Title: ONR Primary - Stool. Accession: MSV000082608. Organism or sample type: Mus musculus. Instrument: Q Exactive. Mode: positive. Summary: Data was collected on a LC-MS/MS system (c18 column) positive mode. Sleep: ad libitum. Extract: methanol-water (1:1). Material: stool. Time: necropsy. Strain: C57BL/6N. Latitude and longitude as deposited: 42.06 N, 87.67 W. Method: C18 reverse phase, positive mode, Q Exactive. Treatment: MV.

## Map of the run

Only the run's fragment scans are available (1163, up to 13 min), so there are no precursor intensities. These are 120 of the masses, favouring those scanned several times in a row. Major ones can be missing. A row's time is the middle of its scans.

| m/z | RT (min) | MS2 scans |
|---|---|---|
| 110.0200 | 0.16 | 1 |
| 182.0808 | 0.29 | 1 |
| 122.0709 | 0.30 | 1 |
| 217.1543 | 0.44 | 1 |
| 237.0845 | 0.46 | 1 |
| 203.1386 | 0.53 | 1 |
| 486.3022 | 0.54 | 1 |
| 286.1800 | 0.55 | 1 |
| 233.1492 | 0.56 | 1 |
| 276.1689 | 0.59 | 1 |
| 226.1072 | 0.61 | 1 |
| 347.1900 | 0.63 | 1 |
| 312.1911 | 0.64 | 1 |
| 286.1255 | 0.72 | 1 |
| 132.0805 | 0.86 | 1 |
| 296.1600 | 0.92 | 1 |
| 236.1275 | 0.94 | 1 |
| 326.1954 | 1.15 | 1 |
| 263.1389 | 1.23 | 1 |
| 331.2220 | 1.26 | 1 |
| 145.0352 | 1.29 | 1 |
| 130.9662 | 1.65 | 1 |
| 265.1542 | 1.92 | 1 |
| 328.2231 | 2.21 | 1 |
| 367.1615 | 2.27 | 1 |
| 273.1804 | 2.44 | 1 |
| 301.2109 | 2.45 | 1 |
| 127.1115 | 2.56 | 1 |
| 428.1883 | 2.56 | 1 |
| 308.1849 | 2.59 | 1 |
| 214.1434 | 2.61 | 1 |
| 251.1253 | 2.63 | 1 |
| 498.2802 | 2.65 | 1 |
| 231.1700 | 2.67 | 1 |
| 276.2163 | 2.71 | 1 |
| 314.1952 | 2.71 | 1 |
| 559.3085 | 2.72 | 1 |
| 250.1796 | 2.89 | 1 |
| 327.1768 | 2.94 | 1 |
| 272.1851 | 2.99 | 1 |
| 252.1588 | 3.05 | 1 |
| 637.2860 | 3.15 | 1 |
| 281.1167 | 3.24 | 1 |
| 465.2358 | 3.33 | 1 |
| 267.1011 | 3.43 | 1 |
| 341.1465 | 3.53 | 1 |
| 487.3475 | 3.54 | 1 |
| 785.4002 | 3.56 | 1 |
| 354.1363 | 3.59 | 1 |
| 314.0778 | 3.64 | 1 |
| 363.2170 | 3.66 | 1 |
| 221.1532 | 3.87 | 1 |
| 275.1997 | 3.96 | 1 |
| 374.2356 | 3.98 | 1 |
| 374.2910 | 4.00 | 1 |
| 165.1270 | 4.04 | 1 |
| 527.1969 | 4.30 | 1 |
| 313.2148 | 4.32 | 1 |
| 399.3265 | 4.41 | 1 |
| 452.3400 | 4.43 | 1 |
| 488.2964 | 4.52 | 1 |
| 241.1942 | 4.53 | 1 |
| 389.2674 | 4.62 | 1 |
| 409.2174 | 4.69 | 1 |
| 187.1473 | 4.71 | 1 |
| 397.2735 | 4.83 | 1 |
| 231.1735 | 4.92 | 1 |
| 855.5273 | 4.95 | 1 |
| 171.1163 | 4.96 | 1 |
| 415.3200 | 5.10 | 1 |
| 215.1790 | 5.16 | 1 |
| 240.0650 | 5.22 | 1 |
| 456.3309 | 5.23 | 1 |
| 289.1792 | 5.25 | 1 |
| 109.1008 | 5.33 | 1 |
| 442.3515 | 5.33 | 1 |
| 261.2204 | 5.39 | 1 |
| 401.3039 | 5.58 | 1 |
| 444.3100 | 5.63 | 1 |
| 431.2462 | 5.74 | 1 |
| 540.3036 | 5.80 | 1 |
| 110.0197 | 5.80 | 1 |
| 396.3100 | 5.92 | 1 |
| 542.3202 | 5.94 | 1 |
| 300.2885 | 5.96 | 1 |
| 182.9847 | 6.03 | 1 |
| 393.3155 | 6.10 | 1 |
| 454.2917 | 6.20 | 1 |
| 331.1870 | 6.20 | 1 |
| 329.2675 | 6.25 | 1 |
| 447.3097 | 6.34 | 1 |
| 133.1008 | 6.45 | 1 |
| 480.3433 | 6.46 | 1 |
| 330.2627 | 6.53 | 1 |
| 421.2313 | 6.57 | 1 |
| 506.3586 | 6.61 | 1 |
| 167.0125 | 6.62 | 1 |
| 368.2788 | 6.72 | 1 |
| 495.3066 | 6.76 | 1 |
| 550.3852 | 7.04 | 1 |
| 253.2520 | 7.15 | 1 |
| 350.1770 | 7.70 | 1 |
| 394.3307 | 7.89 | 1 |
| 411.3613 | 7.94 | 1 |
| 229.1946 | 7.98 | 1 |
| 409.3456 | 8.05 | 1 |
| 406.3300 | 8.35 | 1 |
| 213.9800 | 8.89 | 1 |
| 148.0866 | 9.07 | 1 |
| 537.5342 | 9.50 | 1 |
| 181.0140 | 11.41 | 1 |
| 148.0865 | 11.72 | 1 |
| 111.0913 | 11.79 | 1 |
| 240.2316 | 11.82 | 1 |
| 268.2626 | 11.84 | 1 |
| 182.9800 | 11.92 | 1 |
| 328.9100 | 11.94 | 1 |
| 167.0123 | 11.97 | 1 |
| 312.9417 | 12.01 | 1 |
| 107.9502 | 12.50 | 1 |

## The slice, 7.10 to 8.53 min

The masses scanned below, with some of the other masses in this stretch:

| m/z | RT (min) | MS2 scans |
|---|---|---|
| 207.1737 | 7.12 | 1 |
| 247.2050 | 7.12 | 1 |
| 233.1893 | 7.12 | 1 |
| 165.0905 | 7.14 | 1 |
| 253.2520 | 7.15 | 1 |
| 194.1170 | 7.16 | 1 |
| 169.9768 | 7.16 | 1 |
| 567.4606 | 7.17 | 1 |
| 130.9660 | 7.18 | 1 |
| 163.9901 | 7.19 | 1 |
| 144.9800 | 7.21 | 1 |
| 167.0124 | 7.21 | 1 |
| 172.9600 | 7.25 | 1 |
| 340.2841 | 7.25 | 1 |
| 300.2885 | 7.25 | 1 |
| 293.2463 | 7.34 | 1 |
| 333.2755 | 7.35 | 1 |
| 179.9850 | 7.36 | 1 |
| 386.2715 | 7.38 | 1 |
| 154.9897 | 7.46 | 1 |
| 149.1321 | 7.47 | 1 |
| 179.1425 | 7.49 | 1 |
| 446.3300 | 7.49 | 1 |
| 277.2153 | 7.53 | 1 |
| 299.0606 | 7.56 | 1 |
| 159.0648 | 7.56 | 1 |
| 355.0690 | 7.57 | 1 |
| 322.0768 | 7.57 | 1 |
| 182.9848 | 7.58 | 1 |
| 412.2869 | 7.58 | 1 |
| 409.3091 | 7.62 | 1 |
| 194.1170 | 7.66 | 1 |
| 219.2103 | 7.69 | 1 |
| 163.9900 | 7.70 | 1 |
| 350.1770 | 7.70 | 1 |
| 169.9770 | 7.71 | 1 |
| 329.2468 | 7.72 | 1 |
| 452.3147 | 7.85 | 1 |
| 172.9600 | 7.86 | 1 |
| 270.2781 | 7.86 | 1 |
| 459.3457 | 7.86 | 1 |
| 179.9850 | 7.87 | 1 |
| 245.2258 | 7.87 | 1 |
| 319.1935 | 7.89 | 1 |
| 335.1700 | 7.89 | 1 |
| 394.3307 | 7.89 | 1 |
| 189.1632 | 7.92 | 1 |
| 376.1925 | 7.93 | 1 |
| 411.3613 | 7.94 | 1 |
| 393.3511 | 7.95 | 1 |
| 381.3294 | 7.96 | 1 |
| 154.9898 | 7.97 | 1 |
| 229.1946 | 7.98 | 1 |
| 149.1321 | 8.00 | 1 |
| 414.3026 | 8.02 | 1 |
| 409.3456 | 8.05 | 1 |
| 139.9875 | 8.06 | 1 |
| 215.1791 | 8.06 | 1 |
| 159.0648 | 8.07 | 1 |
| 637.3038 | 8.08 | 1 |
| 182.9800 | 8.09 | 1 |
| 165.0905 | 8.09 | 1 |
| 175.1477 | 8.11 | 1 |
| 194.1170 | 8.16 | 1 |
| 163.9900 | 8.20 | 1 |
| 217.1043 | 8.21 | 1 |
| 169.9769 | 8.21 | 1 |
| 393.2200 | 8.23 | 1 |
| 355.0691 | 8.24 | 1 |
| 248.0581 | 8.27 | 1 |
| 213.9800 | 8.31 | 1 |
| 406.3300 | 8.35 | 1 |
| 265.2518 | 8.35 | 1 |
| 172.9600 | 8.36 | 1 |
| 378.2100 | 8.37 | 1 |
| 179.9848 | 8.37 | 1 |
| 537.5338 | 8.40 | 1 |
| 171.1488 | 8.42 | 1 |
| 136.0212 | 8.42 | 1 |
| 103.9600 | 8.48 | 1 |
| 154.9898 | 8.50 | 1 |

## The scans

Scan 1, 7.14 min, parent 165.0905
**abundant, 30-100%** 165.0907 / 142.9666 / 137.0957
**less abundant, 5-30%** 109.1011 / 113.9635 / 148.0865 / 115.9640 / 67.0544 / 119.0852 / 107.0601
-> Composition C10H13O2+; not identified further.

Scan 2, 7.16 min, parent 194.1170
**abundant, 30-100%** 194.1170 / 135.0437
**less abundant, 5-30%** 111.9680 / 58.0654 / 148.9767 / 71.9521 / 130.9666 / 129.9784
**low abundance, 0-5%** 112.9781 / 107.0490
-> [M]+ of C11H16NO2; best candidate, uncertain: (4-carboxyphenyl)methyl-trimethylazanium, C[N+](C)(C)Cc1ccc(C(=O)O)cc1.
Assigned peaks:
  m/z 58.0654 C3H8N+
  m/z 107.0490 C7H7O+
  m/z 135.0437 C8H7O2+
  m/z 194.1170 C11H16NO2+ (precursor)
Structure candidates for C11H16NO2 [M]+, most likely first:
  (4-carboxyphenyl)methyl-trimethylazanium, C[N+](C)(C)Cc1ccc(C(=O)O)cc1 0.53
  other 0.47

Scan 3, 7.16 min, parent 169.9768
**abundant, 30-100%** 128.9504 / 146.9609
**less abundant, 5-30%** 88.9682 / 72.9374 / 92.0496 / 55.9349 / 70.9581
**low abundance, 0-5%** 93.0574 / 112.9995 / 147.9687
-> Reads as inorganic or metal-containing ion.

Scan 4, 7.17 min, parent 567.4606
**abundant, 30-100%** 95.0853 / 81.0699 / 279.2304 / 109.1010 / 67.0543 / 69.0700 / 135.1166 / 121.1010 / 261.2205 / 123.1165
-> Tentative composition C34H63O6+.
Assigned peaks:
  m/z 67.0543 C5H7+
  m/z 69.0700 C5H9+
  m/z 81.0699 C6H9+
  m/z 95.0853 C7H11+
  m/z 109.1010 C8H13+
  m/z 121.1010 C9H13+
  m/z 123.1165 C9H15+
  m/z 135.1166 C10H15+
  m/z 261.2205 C18H29O+
  m/z 279.2304 C18H31O2+

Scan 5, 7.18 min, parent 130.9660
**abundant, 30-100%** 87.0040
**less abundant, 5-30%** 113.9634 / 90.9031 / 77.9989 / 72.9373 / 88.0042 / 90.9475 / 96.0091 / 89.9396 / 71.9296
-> Reads as inorganic or metal-containing ion.

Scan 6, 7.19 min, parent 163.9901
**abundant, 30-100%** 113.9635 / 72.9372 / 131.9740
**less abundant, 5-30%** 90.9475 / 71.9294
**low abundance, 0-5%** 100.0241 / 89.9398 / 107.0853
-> Reads as inorganic or metal-containing ion.

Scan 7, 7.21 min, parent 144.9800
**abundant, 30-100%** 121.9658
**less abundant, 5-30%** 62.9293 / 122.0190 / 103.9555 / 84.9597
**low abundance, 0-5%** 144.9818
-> Reads as inorganic or metal-containing ion.

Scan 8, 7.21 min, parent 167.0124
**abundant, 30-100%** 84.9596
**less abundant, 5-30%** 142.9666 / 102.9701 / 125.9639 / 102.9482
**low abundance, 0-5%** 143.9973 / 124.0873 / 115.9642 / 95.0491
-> Reads as inorganic or metal-containing ion.

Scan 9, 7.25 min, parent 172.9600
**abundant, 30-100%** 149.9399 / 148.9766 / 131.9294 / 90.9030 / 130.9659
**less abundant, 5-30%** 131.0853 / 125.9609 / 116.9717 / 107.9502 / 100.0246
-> Reads as inorganic or metal-containing ion.

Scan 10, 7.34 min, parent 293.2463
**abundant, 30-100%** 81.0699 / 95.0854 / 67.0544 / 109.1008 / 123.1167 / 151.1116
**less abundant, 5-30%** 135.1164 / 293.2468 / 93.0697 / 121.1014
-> Tentatively the lipid FA 18:3 methyl ester (C19H32O2, [M+H]+).
Assigned peaks:
  m/z 67.0544 C5H7+
  m/z 81.0699 C6H9+
  m/z 93.0697 C7H9+
  m/z 95.0854 C7H11+
  m/z 109.1008 C8H13+
  m/z 121.1014 C9H13+
  m/z 123.1167 C9H15+
  m/z 135.1164 C10H15+
  m/z 151.1116 C10H15O+
  m/z 293.2468 C19H33O2+ (precursor)

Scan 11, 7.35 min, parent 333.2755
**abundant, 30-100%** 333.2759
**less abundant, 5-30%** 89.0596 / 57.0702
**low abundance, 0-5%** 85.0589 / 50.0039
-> Tentative composition C20H38NaO2+.
Assigned peaks:
  m/z 57.0702 C4H9+
  m/z 333.2759 C20H38NaO2+ (precursor)

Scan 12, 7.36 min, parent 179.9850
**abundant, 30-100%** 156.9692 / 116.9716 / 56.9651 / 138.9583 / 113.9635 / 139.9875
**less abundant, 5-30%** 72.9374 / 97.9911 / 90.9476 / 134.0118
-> Probably not a sample metabolite as such: iron adduct ion, FeC5H6N3O+.

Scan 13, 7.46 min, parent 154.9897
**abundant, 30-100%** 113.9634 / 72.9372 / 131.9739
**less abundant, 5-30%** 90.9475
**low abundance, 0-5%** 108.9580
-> Reads as inorganic or metal-containing ion.

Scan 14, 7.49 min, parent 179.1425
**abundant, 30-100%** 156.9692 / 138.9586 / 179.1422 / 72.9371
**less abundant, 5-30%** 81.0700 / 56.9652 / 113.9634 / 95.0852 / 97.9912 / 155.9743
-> Likely formula C12H18O ([M+H]+, ion C12H19O+). Much of the strong signal is not assigned to this ion.

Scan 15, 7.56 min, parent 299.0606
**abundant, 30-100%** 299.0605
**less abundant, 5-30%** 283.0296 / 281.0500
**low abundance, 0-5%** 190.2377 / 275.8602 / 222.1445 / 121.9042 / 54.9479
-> Tentative composition C12H16N2O3PS+. This scan alone may not settle the call.
Assigned peaks:
  m/z 283.0296 C11H12N2O3PS+
  m/z 299.0605 C12H16N2O3PS+ (precursor)

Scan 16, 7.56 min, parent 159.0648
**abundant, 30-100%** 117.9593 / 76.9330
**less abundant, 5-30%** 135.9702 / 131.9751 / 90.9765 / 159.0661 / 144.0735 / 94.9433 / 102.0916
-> Reads as inorganic or metal-containing ion.

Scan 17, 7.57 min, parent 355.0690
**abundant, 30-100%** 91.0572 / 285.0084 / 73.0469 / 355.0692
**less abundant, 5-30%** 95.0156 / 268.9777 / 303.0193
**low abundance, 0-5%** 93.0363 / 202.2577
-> Reads as siloxane background ion.

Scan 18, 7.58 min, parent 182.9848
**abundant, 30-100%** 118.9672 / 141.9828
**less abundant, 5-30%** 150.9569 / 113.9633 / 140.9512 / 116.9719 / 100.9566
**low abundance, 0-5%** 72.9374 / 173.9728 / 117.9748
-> Reads as inorganic or metal-containing ion.

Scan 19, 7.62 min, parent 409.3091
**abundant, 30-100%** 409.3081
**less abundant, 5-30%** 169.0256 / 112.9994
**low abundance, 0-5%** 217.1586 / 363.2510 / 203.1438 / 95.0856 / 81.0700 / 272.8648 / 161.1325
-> Tentative composition C28H41O2+. This scan alone may not settle the call.

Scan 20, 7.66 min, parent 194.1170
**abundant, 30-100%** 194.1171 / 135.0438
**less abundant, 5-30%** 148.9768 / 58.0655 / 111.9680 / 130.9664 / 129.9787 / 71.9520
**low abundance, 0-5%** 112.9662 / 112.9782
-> [M]+ of C11H16NO2; best candidate, uncertain: (4-carboxyphenyl)methyl-trimethylazanium, C[N+](C)(C)Cc1ccc(C(=O)O)cc1.
Assigned peaks:
  m/z 58.0655 C3H8N+
  m/z 135.0438 C8H7O2+
  m/z 194.1171 C11H16NO2+ (precursor)
Structure candidates for C11H16NO2 [M]+, most likely first:
  (4-carboxyphenyl)methyl-trimethylazanium, C[N+](C)(C)Cc1ccc(C(=O)O)cc1 0.53
  other 0.47

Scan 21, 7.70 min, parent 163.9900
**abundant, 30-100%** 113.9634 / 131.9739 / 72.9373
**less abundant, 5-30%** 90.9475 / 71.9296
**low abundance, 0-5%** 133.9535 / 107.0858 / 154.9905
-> Reads as inorganic or metal-containing ion.

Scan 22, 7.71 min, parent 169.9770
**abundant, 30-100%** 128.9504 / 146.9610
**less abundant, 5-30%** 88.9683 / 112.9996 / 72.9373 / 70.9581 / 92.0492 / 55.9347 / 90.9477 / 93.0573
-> Reads as inorganic or metal-containing ion.

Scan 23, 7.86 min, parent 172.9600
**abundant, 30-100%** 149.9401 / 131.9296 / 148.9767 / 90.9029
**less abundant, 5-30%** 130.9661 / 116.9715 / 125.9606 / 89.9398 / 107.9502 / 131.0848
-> Reads as inorganic or metal-containing ion.

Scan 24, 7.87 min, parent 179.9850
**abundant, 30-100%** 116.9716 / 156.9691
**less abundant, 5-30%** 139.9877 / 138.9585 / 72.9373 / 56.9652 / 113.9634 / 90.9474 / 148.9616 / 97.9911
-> Probably not a sample metabolite as such: iron adduct ion, FeC5H6N3O+.

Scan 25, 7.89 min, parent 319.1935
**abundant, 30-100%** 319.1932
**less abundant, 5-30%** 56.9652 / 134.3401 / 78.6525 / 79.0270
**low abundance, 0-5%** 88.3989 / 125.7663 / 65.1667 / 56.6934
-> Probably not a sample metabolite as such: calcium adduct ion, CaC18H31O2+. This scan alone may not settle the call.

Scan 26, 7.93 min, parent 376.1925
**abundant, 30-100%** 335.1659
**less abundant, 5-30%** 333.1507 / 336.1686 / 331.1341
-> Formula candidates: C21H30NO3S+ 0.18. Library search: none.

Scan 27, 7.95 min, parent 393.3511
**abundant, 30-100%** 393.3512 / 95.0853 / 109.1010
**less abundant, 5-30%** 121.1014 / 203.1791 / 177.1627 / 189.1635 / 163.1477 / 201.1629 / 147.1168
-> Tentative composition C29H45+.
Assigned peaks:
  m/z 95.0853 C7H11+
  m/z 109.1010 C8H13+
  m/z 121.1014 C9H13+
  m/z 147.1168 C11H15+
  m/z 163.1477 C12H19+
  m/z 177.1627 C13H21+
  m/z 189.1635 C14H21+
  m/z 201.1629 C15H21+
  m/z 203.1791 C15H23+
  m/z 393.3512 C29H45+ (precursor)

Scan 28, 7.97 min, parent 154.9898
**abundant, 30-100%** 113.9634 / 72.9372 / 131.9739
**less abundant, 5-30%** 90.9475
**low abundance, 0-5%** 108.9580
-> Reads as inorganic or metal-containing ion.

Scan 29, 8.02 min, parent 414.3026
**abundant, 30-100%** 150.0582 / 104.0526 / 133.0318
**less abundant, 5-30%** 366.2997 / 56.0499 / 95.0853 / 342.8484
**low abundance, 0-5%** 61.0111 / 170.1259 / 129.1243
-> Probably FA 18:1 amide of methionine, C23H43NO3S, as [M+H]+.
Assigned peaks:
  m/z 56.0499 C3H6N+
  m/z 61.0111 C2H5S+
  m/z 95.0853 C7H11+
  m/z 104.0526 C4H10NS+
  m/z 133.0318 C5H9O2S+
  m/z 150.0582 C5H12NO2S+
  m/z 366.2997 C22H40NO3+

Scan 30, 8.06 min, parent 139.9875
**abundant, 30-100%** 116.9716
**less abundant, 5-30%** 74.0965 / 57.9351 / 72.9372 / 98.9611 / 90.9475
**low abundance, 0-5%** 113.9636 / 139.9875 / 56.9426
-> Reads as inorganic or metal-containing ion.

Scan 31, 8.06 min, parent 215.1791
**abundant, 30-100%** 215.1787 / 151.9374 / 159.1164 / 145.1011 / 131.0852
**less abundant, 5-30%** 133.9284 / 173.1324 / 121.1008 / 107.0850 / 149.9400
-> Composition C16H23+; not identified further.
Assigned peaks:
  m/z 107.0850 C8H11+
  m/z 121.1008 C9H13+
  m/z 131.0852 C10H11+
  m/z 145.1011 C11H13+
  m/z 159.1164 C12H15+
  m/z 173.1324 C13H17+
  m/z 215.1787 C16H23+ (precursor)

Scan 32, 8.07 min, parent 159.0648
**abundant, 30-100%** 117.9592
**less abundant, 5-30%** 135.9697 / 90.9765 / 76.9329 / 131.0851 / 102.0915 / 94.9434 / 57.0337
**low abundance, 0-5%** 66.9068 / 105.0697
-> Reads as inorganic or metal-containing ion. This scan alone may not settle the call.

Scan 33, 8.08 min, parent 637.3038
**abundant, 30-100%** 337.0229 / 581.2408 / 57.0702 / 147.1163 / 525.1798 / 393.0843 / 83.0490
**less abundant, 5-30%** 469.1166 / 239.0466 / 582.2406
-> Tentative composition C33H51O8P2+.
Assigned peaks:
  m/z 57.0702 C4H9+
  m/z 83.0490 C5H7O+
  m/z 147.1163 C11H15+
  m/z 239.0466 C11H12O4P+
  m/z 337.0229 C11H15O8P2+
  m/z 393.0843 C15H23O8P2+
  m/z 469.1166 C21H27O8P2+
  m/z 525.1798 C25H35O8P2+
  m/z 581.2408 C29H43O8P2+
Structure candidates for C33H50O8P2 [M+H]+, most likely first:
  CC(C)(C)c1ccc(OP2(=O)OCC3(CO2)COP(=O)(Oc2ccc(C(C)(C)C)cc2C(C)(C)C)OC3)c(C(C)(C)C)c1 0.49
  other 0.51

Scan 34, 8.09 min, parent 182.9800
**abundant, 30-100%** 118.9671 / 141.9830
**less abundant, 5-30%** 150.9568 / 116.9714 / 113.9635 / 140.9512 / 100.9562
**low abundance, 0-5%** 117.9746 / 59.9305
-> Reads as inorganic or metal-containing ion.

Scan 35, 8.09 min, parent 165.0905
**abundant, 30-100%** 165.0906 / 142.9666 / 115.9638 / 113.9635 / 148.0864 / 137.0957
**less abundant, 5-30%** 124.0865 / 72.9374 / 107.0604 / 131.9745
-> Composition C10H13O2+; not identified further. Much of the strong signal is not assigned to this ion.

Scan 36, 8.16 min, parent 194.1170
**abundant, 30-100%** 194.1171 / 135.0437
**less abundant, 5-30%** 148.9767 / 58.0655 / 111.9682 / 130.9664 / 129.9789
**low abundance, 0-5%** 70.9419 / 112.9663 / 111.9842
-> [M]+ of C11H16NO2; best candidate, uncertain: (4-carboxyphenyl)methyl-trimethylazanium, C[N+](C)(C)Cc1ccc(C(=O)O)cc1.
Assigned peaks:
  m/z 58.0655 C3H8N+
  m/z 135.0437 C8H7O2+
  m/z 194.1171 C11H16NO2+ (precursor)
Structure candidates for C11H16NO2 [M]+, most likely first:
  (4-carboxyphenyl)methyl-trimethylazanium, C[N+](C)(C)Cc1ccc(C(=O)O)cc1 0.53
  other 0.47

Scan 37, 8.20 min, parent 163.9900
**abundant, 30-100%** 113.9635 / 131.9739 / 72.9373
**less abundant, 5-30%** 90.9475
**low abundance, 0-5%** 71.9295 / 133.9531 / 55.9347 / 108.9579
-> Reads as inorganic or metal-containing ion.

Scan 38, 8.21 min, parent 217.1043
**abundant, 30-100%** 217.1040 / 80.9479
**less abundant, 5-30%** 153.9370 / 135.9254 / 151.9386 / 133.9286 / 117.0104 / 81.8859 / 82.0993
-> Reads as inorganic or metal-containing ion.

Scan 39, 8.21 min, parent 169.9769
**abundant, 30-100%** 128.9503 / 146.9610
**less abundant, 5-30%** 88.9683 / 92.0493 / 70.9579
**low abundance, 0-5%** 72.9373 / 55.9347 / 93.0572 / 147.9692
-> Reads as inorganic or metal-containing ion.

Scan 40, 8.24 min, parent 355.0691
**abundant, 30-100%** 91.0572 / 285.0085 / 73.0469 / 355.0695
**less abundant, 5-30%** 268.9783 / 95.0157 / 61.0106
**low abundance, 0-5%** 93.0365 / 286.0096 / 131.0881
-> Reads as siloxane background ion.

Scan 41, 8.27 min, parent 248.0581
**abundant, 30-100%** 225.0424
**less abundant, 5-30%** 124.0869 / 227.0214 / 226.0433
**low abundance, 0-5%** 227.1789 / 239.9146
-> Reads as siloxane background ion.

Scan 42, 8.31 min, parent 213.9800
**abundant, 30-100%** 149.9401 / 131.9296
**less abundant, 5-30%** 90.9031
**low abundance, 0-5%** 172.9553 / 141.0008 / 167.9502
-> Reads as inorganic or metal-containing ion.

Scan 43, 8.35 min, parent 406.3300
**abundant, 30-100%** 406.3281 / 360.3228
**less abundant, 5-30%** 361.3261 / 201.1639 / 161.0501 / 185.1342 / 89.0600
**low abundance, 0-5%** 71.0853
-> Low-mass fragments fit 89.0600 C4H9O2+, 71.0853 C5H11+. No confident formula. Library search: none.

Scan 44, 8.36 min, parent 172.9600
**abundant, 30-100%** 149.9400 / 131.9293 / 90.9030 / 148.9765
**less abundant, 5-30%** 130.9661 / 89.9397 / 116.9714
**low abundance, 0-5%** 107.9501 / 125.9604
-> Reads as inorganic or metal-containing ion.

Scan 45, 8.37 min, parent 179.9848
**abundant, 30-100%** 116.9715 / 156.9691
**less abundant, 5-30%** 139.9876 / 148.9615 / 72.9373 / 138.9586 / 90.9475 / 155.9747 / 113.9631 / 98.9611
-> Probably not a sample metabolite as such: iron adduct ion, FeC5H6N3O+.

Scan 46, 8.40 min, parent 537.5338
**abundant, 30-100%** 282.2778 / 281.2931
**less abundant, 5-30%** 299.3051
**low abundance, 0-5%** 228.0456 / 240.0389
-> [M+H]+ of C34H68N2O2; probably N-[2-(hexadecanoylamino)ethyl]hexadecanamide, CCCCCCCCCCCCCCCC(=O)NCCNC(=O)CCCCCCCCCCCCCCC or a near isomer.
Assigned peaks:
  m/z 282.2778 C18H36NO+
  m/z 299.3051 C18H39N2O+

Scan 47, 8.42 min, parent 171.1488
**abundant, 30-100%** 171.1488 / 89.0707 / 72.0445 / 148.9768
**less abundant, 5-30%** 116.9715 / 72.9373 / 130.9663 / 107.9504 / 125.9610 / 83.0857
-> Tentative composition C9H19N2O+. The call may need more than this one scan.
Assigned peaks:
  m/z 72.0445 C3H6NO+
  m/z 83.0857 C6H11+
  m/z 89.0707 C3H9N2O+
  m/z 171.1488 C9H19N2O+ (precursor)
Structure candidates for C9H18N2O [M+H]+, most likely first:
  3-Cyclohexyl-1,1-dimethylurea, CN(C)C(=O)NC1CCCCC1 0.36
  other 0.64

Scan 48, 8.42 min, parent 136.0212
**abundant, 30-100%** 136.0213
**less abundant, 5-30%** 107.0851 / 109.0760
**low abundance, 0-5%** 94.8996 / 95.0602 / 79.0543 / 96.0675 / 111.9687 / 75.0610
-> Reads as inorganic or metal-containing ion. This scan alone may not settle the call.

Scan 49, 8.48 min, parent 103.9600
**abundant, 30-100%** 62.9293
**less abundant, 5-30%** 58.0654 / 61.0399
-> Reads as inorganic or metal-containing ion. This scan alone may not settle the call.

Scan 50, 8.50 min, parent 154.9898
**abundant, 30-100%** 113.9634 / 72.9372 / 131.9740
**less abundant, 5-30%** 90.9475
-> Reads as inorganic or metal-containing ion.

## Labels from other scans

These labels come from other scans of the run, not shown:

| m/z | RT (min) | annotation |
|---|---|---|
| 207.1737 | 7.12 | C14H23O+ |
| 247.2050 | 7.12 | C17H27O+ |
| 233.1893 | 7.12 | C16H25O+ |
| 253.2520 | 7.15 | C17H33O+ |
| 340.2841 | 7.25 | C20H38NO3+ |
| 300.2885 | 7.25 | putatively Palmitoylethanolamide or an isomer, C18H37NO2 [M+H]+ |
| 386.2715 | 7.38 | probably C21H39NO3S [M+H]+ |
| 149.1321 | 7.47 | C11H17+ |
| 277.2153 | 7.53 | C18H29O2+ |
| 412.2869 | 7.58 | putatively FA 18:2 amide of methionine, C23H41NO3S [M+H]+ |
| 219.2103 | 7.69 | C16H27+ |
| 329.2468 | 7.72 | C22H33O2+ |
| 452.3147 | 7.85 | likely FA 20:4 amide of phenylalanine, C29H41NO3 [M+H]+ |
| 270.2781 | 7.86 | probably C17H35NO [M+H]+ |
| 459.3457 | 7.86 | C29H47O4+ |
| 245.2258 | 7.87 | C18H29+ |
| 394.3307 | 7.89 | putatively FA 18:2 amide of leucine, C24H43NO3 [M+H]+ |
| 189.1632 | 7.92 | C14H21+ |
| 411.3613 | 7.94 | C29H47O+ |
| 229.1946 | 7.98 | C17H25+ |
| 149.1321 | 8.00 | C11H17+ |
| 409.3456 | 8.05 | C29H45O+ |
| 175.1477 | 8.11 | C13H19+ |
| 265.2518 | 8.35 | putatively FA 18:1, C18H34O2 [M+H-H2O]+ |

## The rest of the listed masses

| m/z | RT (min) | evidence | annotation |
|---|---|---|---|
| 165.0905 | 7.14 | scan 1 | probably C10H13O2+ |
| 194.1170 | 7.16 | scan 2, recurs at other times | tentatively (4-carboxyphenyl)methyl-trimethylazanium, C11H16NO2 [M]+, usually a lab contaminant (perhaps background, or a peak's tail) |
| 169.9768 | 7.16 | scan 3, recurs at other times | probably an inorganic or metal-containing ion (perhaps background, or a peak's tail) |
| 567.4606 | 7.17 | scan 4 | tentatively C34H63O6+ |
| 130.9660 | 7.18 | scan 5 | probably an inorganic or metal-containing ion |
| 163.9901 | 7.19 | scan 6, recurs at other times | probably an inorganic or metal-containing ion (perhaps background, or a peak's tail) |
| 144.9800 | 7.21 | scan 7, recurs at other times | probably an inorganic or metal-containing ion (perhaps background, or a peak's tail) |
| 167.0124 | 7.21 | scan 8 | probably an inorganic or metal-containing ion |
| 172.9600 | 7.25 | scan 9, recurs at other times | probably an inorganic or metal-containing ion (perhaps background, or a peak's tail) |
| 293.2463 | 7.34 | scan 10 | tentatively FA 18:3 methyl ester, C19H32O2 [M+H]+ |
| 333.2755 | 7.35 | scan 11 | tentatively C20H38NaO2+ |
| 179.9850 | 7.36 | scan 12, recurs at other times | probably an iron adduct ion (perhaps background, or a peak's tail) |
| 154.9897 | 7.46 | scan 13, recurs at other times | probably an inorganic or metal-containing ion (perhaps background, or a peak's tail) |
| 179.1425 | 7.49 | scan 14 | probably C12H18O [M+H]+ (the spectrum may be mixed) |
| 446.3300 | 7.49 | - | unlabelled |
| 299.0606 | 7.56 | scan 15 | tentatively C12H16N2O3PS+ |
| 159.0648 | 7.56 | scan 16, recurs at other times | probably an inorganic or metal-containing ion (perhaps background, or a peak's tail) |
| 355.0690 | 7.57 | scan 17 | probably a siloxane background ion |
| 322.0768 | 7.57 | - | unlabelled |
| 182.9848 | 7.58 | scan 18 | probably an inorganic or metal-containing ion |
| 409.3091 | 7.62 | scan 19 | tentatively C28H41O2+ |
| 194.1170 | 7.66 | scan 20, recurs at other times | tentatively (4-carboxyphenyl)methyl-trimethylazanium, C11H16NO2 [M]+, usually a lab contaminant (perhaps background, or a peak's tail) |
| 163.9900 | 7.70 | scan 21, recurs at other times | probably an inorganic or metal-containing ion (perhaps background, or a peak's tail) |
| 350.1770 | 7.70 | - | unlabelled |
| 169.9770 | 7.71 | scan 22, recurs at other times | probably an inorganic or metal-containing ion (perhaps background, or a peak's tail) |
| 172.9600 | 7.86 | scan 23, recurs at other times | probably an inorganic or metal-containing ion (perhaps background, or a peak's tail) |
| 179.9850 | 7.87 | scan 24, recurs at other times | probably an iron adduct ion (perhaps background, or a peak's tail) |
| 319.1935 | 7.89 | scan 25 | probably a calcium adduct ion |
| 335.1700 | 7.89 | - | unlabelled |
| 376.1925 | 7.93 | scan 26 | unlabelled |
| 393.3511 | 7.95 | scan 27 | tentatively C29H45+ |
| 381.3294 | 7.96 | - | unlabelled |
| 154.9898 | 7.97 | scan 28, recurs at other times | probably an inorganic or metal-containing ion (perhaps background, or a peak's tail) |
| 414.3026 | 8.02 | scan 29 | likely FA 18:1 amide of methionine, C23H43NO3S [M+H]+ |
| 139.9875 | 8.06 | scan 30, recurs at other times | probably an inorganic or metal-containing ion (perhaps background, or a peak's tail) |
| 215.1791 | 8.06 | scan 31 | C16H23+ |
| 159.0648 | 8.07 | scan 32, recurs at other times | probably an inorganic or metal-containing ion (perhaps background, or a peak's tail) |
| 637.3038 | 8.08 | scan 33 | tentatively C33H51O8P2+ |
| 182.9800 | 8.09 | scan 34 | probably an inorganic or metal-containing ion |
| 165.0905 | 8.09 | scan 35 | probably C10H13O2+ (the spectrum may be mixed) |
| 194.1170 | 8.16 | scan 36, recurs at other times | tentatively (4-carboxyphenyl)methyl-trimethylazanium, C11H16NO2 [M]+, usually a lab contaminant (perhaps background, or a peak's tail) |
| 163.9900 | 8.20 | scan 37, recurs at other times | probably an inorganic or metal-containing ion (perhaps background, or a peak's tail) |
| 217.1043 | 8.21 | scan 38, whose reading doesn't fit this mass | unlabelled |
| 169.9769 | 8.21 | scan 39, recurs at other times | probably an inorganic or metal-containing ion (perhaps background, or a peak's tail) |
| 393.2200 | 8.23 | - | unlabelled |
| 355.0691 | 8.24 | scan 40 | probably a siloxane background ion |
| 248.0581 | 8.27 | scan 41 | probably a siloxane background ion |
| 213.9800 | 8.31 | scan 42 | probably an inorganic or metal-containing ion |
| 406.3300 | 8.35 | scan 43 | unlabelled |
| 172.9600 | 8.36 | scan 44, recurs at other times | probably an inorganic or metal-containing ion (perhaps background, or a peak's tail) |
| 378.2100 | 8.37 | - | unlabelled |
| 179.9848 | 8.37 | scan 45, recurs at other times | probably an iron adduct ion (perhaps background, or a peak's tail) |
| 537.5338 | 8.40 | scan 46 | likely N-[2-(hexadecanoylamino)ethyl]hexadecanamide or an isomer, C34H68N2O2 [M+H]+, usually a lab contaminant |
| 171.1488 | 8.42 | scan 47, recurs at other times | tentatively C9H19N2O+ (perhaps background, or a peak's tail) |
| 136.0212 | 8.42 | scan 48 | probably an inorganic or metal-containing ion |
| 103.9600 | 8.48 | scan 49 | probably an inorganic or metal-containing ion |
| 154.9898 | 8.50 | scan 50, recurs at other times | probably an inorganic or metal-containing ion (perhaps background, or a peak's tail) |